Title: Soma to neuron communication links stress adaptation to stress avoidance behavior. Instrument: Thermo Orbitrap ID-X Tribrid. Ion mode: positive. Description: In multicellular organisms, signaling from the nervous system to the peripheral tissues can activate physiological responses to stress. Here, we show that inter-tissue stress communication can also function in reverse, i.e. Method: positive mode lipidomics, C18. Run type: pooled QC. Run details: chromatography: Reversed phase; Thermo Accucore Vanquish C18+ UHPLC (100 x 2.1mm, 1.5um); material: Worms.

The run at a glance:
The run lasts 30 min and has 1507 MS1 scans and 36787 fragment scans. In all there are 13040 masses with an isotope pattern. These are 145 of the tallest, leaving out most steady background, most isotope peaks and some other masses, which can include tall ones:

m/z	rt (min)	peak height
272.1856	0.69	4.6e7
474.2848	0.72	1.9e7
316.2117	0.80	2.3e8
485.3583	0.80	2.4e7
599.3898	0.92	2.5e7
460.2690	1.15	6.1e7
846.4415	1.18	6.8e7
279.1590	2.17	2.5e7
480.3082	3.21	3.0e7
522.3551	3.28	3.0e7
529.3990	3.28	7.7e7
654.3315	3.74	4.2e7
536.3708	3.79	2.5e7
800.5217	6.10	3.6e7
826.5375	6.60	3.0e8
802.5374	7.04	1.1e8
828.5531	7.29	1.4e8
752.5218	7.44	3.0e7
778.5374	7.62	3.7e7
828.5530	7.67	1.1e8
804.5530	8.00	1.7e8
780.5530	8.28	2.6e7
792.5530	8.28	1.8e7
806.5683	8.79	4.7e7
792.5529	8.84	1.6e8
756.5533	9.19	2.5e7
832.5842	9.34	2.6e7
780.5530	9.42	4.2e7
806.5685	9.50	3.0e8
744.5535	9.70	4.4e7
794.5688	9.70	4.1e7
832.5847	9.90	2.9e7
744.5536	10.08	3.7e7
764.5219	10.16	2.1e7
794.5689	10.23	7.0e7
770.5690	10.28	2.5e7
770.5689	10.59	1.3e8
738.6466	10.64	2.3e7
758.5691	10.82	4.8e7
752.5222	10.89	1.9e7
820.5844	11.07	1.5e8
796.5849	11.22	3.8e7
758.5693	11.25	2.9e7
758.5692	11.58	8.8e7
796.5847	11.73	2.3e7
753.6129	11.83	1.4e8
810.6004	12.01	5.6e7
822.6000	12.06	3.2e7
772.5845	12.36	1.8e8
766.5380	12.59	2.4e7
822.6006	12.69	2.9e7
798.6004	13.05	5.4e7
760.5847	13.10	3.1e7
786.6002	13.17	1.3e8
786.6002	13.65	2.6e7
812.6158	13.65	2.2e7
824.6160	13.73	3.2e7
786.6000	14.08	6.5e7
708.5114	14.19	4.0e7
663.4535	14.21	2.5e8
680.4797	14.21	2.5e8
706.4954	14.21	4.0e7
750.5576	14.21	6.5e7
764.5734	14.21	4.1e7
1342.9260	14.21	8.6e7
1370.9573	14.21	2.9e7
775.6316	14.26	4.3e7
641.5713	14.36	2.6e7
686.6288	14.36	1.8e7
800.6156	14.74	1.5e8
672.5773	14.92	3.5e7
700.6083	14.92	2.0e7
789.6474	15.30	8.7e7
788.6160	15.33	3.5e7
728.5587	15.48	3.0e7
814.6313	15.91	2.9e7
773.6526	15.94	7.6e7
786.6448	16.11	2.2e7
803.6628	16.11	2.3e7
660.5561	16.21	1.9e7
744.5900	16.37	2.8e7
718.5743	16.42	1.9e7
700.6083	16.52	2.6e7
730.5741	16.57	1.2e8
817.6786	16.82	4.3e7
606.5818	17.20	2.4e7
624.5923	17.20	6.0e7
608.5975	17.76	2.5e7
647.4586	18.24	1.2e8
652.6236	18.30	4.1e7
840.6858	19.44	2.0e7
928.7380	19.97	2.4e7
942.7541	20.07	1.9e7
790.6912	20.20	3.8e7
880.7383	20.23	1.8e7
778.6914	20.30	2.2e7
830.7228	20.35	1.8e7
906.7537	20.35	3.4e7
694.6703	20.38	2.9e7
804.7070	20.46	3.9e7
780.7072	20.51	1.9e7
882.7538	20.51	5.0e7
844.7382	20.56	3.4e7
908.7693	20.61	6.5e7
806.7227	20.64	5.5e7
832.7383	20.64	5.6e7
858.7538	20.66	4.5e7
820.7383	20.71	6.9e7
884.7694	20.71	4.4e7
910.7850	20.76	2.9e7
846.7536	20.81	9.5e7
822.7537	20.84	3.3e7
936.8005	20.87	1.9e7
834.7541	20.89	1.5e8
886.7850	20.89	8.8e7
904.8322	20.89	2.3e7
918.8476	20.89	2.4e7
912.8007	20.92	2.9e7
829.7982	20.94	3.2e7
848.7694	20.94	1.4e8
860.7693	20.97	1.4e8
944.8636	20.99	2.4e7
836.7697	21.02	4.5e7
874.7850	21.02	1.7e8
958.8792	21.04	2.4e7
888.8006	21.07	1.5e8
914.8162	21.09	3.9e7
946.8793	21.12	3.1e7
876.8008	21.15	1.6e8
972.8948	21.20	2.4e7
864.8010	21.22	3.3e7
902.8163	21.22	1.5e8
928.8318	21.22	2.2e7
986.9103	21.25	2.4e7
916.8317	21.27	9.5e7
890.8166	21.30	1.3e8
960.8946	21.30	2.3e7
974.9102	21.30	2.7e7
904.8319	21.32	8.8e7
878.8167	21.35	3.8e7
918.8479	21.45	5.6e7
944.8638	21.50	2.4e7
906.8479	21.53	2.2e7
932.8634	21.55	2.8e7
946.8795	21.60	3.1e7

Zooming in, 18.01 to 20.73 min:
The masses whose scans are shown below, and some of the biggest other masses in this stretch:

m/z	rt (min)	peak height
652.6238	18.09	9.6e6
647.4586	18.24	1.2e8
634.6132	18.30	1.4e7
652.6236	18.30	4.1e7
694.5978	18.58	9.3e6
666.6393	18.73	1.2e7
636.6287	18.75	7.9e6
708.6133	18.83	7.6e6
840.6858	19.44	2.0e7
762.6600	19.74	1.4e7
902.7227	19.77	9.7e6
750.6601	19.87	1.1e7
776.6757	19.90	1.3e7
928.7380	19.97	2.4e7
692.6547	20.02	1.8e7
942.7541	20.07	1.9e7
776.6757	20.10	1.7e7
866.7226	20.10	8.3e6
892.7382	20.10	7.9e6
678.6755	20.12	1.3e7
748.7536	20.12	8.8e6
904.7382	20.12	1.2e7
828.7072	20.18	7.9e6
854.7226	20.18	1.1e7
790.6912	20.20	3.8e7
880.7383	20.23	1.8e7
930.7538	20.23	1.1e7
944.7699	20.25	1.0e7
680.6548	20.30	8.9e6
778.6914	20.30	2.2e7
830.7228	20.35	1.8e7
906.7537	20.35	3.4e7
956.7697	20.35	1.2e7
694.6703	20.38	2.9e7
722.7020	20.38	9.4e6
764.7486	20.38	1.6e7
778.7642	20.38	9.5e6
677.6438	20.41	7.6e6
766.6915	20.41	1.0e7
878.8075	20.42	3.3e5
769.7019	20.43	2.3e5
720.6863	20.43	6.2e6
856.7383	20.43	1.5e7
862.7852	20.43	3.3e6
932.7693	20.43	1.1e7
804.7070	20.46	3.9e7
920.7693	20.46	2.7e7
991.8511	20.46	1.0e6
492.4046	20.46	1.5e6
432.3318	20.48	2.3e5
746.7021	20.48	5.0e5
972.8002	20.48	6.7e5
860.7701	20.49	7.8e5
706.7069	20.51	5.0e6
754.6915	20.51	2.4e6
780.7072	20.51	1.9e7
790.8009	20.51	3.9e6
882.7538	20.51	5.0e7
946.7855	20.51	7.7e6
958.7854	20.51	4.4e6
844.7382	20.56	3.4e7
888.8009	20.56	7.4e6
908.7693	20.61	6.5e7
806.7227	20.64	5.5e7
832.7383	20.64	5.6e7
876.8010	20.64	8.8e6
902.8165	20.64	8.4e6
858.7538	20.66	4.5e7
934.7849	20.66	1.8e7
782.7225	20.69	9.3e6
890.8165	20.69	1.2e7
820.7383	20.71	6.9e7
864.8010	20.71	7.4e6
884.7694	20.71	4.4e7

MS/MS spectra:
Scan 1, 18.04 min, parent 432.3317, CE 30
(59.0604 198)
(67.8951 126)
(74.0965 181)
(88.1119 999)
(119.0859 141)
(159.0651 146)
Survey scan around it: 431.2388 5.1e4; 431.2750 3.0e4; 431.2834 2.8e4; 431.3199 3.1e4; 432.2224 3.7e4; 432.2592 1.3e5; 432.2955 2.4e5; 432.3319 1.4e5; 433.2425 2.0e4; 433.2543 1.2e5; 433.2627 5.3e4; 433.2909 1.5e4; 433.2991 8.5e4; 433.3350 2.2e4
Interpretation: Ion formula C23H46NO6+; adduct and structure open. A better scan would help confirm this. The spectrum may be mixed.

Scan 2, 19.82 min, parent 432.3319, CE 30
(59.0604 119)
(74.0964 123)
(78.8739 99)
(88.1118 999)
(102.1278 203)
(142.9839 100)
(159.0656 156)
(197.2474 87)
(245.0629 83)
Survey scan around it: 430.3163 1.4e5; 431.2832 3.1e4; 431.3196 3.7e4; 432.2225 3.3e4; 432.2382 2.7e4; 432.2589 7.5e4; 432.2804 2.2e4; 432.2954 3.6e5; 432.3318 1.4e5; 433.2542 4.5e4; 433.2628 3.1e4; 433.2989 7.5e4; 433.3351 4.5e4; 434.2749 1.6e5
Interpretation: Ion formula probably C23H46NO6+. This spectrum alone may not be enough to confirm it. The spectrum may be mixed.

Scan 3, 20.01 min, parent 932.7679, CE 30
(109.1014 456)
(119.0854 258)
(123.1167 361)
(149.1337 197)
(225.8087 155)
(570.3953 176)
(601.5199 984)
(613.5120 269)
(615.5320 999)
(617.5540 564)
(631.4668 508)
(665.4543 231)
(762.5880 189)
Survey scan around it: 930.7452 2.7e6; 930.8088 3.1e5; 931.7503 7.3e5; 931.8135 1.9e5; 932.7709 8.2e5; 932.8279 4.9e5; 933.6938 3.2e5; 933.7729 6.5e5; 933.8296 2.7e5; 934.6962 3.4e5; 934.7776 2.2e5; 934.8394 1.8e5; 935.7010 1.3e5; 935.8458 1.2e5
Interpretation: Ion formula probably C60H102NO6+. A better scan would help confirm this.

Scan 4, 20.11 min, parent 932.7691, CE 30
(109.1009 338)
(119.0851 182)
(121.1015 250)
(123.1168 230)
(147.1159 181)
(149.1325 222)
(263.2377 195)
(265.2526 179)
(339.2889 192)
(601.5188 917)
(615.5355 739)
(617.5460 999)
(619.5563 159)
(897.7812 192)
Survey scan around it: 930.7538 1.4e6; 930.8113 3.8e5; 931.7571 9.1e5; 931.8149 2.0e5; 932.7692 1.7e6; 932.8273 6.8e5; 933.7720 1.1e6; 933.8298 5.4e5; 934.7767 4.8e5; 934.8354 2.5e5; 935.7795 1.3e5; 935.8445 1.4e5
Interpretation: Ion formula probably C60H102NO6+.

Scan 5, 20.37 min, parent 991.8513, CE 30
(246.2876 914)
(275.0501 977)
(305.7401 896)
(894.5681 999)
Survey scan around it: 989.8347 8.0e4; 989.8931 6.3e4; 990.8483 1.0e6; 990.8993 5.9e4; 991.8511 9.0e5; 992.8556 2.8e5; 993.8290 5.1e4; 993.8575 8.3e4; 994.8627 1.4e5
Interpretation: Ion formula probably C64H112NO6+. What was isolated is the M+1 isotope of that ion.

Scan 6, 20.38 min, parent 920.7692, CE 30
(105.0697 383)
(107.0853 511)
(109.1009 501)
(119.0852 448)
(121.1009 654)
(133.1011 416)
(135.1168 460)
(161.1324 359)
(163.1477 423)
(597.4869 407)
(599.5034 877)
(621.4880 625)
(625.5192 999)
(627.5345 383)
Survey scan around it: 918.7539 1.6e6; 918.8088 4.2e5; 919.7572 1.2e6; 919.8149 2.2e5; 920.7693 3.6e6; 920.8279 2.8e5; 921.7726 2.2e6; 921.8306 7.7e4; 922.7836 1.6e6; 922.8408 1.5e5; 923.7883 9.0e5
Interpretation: Lipid: TG 56:8 (C59H98O6, [M+NH4]+).

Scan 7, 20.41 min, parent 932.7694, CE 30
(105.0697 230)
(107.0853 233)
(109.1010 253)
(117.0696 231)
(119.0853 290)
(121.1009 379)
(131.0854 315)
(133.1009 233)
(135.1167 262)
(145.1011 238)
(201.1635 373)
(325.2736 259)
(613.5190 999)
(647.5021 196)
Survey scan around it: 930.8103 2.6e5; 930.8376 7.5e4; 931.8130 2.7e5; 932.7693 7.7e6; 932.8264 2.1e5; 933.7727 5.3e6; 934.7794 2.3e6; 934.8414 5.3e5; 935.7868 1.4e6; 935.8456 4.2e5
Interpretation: Ion formula probably C60H102NO6+.

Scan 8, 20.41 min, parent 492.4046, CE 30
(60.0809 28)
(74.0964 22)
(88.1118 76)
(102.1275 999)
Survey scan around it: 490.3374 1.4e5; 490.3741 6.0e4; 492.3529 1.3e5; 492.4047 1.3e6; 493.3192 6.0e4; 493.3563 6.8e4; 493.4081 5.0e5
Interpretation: Ion formula probably C30H54NO4+.

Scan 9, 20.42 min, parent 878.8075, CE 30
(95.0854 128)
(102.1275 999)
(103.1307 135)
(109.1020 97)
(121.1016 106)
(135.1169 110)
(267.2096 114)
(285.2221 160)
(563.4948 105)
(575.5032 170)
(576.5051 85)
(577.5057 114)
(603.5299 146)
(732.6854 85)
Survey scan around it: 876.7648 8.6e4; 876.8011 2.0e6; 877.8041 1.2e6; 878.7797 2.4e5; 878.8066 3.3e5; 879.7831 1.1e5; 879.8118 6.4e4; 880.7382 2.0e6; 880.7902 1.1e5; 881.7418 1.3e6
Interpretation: Ion formula probably C55H106NO6+. Likely class: Glycerolipids. What was isolated is the M+2 isotope of that ion.

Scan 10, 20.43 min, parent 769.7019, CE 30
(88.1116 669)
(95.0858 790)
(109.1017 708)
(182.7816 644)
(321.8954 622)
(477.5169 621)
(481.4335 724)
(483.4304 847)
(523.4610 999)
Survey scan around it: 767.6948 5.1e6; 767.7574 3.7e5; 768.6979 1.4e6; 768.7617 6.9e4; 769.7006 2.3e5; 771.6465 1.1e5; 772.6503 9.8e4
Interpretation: Ion formula probably C46H93N2O6+. This ion alone may not settle the call.

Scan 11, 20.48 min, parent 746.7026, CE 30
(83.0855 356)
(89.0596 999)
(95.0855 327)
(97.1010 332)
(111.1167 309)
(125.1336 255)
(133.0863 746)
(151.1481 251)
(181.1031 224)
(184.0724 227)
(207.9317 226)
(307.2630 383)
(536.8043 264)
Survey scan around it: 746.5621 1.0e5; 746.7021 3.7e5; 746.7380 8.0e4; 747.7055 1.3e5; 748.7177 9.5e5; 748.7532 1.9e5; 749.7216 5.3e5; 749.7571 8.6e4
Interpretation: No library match. No formula scored well. Small ions: 111.1167 C8H15+, 97.1010 C7H13+, 95.0855 C7H11+, 89.0596 C4H9O2+, 83.0855 C6H11+. Commonly read as 89.0596 (polyethylene glycol unit), though other structures fit.

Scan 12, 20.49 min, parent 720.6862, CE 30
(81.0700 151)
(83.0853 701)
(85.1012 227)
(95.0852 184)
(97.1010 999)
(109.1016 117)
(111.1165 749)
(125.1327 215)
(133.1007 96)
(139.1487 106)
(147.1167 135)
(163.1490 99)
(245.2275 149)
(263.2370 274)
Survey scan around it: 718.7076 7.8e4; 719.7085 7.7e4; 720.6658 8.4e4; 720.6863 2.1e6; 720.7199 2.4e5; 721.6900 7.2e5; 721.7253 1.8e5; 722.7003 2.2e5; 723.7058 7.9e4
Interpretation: Ion formula C46H90NO4+; adduct and structure open.

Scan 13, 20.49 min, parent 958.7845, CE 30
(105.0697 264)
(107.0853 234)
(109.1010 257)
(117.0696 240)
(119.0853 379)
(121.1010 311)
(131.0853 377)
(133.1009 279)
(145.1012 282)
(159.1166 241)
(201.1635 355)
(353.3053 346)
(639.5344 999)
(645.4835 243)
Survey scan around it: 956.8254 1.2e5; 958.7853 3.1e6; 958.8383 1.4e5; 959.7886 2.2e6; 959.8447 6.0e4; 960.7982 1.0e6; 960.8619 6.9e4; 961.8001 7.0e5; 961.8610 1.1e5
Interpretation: Ion formula C62H104NO6+; adduct and structure open. Likely class: Glycerolipids.

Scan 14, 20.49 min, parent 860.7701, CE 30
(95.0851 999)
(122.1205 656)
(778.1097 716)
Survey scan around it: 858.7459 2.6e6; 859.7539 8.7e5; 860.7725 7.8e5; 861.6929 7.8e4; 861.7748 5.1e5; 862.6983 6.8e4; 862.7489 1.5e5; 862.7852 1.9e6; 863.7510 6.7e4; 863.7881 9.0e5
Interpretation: Ion formula probably C54H102NO6+.

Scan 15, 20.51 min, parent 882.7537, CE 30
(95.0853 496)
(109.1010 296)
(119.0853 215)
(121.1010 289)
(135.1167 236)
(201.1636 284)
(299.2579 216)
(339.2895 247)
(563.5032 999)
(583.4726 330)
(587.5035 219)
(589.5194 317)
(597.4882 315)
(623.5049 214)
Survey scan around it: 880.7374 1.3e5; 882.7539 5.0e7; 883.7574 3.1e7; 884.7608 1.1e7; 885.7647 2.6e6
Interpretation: Lipid: TG 53:6 (C56H96O6, [M+NH4]+).

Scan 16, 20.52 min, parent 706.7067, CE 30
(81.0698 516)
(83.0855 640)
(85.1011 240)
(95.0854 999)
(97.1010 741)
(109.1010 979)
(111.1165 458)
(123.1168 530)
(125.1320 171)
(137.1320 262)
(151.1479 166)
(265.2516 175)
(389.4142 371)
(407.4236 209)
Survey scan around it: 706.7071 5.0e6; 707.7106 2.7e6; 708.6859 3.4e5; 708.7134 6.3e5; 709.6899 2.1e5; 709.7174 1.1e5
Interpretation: Ion formula C46H92NO3+; adduct and structure open.

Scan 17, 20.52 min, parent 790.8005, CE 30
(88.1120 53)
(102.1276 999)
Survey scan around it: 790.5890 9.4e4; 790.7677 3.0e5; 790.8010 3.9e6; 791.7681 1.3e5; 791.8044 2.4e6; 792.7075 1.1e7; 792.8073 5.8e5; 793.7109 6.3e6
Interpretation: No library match. No formula scored well. Small ions: 102.1276 C6H16N+, 88.1120 C5H14N+.

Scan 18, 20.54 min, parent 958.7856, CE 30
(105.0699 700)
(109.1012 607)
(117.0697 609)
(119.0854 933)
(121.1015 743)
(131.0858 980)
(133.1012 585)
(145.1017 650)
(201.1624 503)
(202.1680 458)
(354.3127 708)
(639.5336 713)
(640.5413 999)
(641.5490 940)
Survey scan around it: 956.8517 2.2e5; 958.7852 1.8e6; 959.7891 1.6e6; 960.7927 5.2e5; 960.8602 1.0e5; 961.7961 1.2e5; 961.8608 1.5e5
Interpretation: Ion formula probably C62H104NO6+.

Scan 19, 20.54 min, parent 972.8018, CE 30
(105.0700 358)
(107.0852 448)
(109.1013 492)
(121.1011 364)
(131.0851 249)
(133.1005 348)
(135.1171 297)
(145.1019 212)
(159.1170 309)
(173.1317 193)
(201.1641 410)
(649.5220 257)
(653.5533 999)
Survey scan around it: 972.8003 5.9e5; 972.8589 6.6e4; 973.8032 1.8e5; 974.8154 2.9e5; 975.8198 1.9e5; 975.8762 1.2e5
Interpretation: Ion formula C63H106NO6+; adduct and structure open. Likely class: Glycerolipids.

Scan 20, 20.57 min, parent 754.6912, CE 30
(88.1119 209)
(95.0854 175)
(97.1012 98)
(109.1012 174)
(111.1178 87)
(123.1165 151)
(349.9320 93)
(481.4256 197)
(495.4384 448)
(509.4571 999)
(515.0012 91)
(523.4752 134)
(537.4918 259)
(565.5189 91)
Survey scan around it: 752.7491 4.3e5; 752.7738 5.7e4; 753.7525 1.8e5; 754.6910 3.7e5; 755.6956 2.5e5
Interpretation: Ion formula C46H92NO6+; adduct and structure open.

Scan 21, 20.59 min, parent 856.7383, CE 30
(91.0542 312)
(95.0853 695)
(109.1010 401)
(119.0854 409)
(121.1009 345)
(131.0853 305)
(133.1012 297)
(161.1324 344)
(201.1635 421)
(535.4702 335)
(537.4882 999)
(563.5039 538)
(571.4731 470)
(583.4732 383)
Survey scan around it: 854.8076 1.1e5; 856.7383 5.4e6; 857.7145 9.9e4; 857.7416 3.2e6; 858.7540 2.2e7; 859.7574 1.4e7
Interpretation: Level 3: TG 51:5 | C54H94O6 | [M+NH4]+. Only the total of carbons and double bonds is known.

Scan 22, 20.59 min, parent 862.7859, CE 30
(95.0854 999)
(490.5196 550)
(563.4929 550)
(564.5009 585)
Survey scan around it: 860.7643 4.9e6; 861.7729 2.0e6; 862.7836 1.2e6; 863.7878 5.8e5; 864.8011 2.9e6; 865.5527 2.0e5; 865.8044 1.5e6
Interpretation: Ion formula probably C54H104NO6+.

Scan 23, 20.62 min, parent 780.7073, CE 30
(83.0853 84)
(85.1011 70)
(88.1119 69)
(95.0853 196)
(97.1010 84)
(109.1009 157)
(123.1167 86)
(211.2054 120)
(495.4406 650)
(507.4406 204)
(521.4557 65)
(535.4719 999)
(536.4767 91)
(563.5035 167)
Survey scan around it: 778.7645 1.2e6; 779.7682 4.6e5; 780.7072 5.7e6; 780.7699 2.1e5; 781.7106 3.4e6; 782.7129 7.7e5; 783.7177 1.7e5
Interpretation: [M+NH4]+ of TG 45:1, C48H90O6 (rule-based lipid annotation).

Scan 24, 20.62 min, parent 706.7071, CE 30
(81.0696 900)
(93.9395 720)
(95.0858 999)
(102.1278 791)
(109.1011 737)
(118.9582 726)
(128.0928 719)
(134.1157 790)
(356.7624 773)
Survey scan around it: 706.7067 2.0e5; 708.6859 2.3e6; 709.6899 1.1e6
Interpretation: Ion formula probably C46H92NO3+. Much of the strong signal is not assigned to this ion.

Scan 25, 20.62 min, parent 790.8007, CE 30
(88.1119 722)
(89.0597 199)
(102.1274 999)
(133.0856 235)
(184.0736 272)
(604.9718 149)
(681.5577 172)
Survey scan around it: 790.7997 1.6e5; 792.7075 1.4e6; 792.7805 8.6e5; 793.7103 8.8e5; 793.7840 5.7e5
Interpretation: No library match. No formula scored well. Small ions: 133.0856 C6H13O3+, 102.1274 C6H16N+, 89.0597 C4H9O2+, 88.1119 C5H14N+. Commonly read as 133.0856 (polyethylene glycol unit), 89.0597 (polyethylene glycol unit), though other structures fit.

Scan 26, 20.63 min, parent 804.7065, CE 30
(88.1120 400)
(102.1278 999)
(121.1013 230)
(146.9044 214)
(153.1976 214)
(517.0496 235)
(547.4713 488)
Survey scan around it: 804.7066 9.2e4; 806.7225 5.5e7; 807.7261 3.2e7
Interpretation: Ion formula probably C48H95NNaO6+. This ion alone may not settle the call.

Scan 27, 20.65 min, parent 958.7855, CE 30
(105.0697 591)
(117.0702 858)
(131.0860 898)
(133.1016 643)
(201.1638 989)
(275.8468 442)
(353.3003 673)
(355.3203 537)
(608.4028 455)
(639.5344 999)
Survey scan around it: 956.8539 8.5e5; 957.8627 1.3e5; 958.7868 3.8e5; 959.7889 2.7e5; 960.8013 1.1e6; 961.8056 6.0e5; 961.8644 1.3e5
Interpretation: Ion formula probably C62H104NO6+.

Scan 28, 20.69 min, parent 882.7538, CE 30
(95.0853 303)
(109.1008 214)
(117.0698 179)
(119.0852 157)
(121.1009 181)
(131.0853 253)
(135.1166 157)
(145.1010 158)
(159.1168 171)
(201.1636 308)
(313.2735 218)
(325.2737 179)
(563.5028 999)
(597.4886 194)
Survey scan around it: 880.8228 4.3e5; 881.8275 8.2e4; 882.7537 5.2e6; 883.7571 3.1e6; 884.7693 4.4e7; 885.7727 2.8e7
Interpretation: Ion formula probably C56H100NO6+.

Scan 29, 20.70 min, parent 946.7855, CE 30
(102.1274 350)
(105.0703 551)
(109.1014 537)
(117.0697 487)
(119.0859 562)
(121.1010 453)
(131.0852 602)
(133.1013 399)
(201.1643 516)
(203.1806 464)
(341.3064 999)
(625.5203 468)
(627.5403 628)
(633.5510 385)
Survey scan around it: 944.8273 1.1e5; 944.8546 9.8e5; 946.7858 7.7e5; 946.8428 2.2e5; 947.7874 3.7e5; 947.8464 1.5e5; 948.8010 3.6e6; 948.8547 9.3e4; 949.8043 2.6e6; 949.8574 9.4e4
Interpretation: Ion formula C61H104NO6+; adduct and structure open. Likely class: Glycerolipids.

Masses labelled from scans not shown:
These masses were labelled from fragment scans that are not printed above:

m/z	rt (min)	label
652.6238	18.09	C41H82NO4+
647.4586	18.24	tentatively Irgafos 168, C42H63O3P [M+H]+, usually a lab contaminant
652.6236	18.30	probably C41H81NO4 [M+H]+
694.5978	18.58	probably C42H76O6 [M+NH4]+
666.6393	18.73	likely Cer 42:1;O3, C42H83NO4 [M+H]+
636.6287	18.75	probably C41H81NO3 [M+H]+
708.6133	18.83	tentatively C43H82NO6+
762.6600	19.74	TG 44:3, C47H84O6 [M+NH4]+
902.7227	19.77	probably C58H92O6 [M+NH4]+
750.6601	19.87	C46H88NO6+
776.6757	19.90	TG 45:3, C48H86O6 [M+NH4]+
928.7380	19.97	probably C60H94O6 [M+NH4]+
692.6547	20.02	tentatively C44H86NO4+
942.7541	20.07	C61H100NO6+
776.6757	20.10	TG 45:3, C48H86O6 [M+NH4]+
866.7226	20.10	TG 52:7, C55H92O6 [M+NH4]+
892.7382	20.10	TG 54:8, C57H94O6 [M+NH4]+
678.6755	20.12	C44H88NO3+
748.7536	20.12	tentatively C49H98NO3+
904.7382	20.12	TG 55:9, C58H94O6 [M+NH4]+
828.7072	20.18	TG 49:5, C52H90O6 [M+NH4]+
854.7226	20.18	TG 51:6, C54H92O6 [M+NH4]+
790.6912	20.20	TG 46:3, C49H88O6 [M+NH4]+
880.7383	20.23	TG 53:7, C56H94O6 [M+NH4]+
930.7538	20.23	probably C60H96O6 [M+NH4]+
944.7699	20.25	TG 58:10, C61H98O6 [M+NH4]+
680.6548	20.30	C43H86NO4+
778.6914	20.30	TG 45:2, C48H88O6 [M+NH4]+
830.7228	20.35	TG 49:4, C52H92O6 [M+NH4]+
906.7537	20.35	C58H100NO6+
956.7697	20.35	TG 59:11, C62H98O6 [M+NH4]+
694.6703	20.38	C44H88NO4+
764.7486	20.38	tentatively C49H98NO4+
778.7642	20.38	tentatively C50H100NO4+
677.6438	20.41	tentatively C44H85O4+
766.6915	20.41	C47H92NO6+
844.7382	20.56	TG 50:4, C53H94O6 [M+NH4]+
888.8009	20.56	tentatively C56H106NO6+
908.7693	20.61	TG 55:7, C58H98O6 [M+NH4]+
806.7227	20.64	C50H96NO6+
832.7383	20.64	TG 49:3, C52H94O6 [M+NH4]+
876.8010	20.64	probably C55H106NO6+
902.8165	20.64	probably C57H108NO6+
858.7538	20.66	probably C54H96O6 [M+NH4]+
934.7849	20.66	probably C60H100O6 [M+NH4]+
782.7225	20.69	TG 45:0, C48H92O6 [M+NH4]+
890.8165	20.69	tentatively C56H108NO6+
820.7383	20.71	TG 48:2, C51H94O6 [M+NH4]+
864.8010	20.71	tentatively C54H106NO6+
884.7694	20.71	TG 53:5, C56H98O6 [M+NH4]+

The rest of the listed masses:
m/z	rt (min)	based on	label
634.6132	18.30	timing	probably [M+H-H2O]+ of the molecule that gives 652.6236 (C41H81NO4)
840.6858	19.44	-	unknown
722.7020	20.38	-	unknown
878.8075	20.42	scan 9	perhaps an isotope peak of C55H106NO6+
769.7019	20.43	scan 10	tentatively C46H93N2O6+
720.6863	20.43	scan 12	C46H90NO4+
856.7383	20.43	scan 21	TG 51:5, C54H94O6 [M+NH4]+
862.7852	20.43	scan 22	tentatively C54H104NO6+
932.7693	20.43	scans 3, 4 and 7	tentatively C60H102NO6+
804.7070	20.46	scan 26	tentatively C48H95NNaO6+
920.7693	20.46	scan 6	TG 56:8, C59H98O6 [M+NH4]+
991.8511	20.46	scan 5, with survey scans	probably an isotope peak of 990.8481
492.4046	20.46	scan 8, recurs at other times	tentatively C30H54NO4+ (perhaps background, or a peak's tail)
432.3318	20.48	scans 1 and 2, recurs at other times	probably C23H46NO6+ (the spectrum may be mixed) (perhaps background, or a peak's tail)
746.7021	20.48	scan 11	unknown
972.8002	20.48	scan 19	C63H106NO6+
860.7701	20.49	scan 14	tentatively C54H102NO6+
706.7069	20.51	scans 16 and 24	C46H92NO3+
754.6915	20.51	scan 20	probably C46H92NO6+
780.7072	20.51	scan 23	TG 45:1, C48H90O6 [M+NH4]+
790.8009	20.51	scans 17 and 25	unknown
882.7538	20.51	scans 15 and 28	TG 53:6, C56H96O6 [M+NH4]+
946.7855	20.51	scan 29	C61H104NO6+
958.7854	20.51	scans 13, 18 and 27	C62H104NO6+

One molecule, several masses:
- At 18.30 min, 2 masses probably come from one molecule, C41H81NO4: 652.6236 [M+H]+ and 634.6132 [M+H-H2O]+.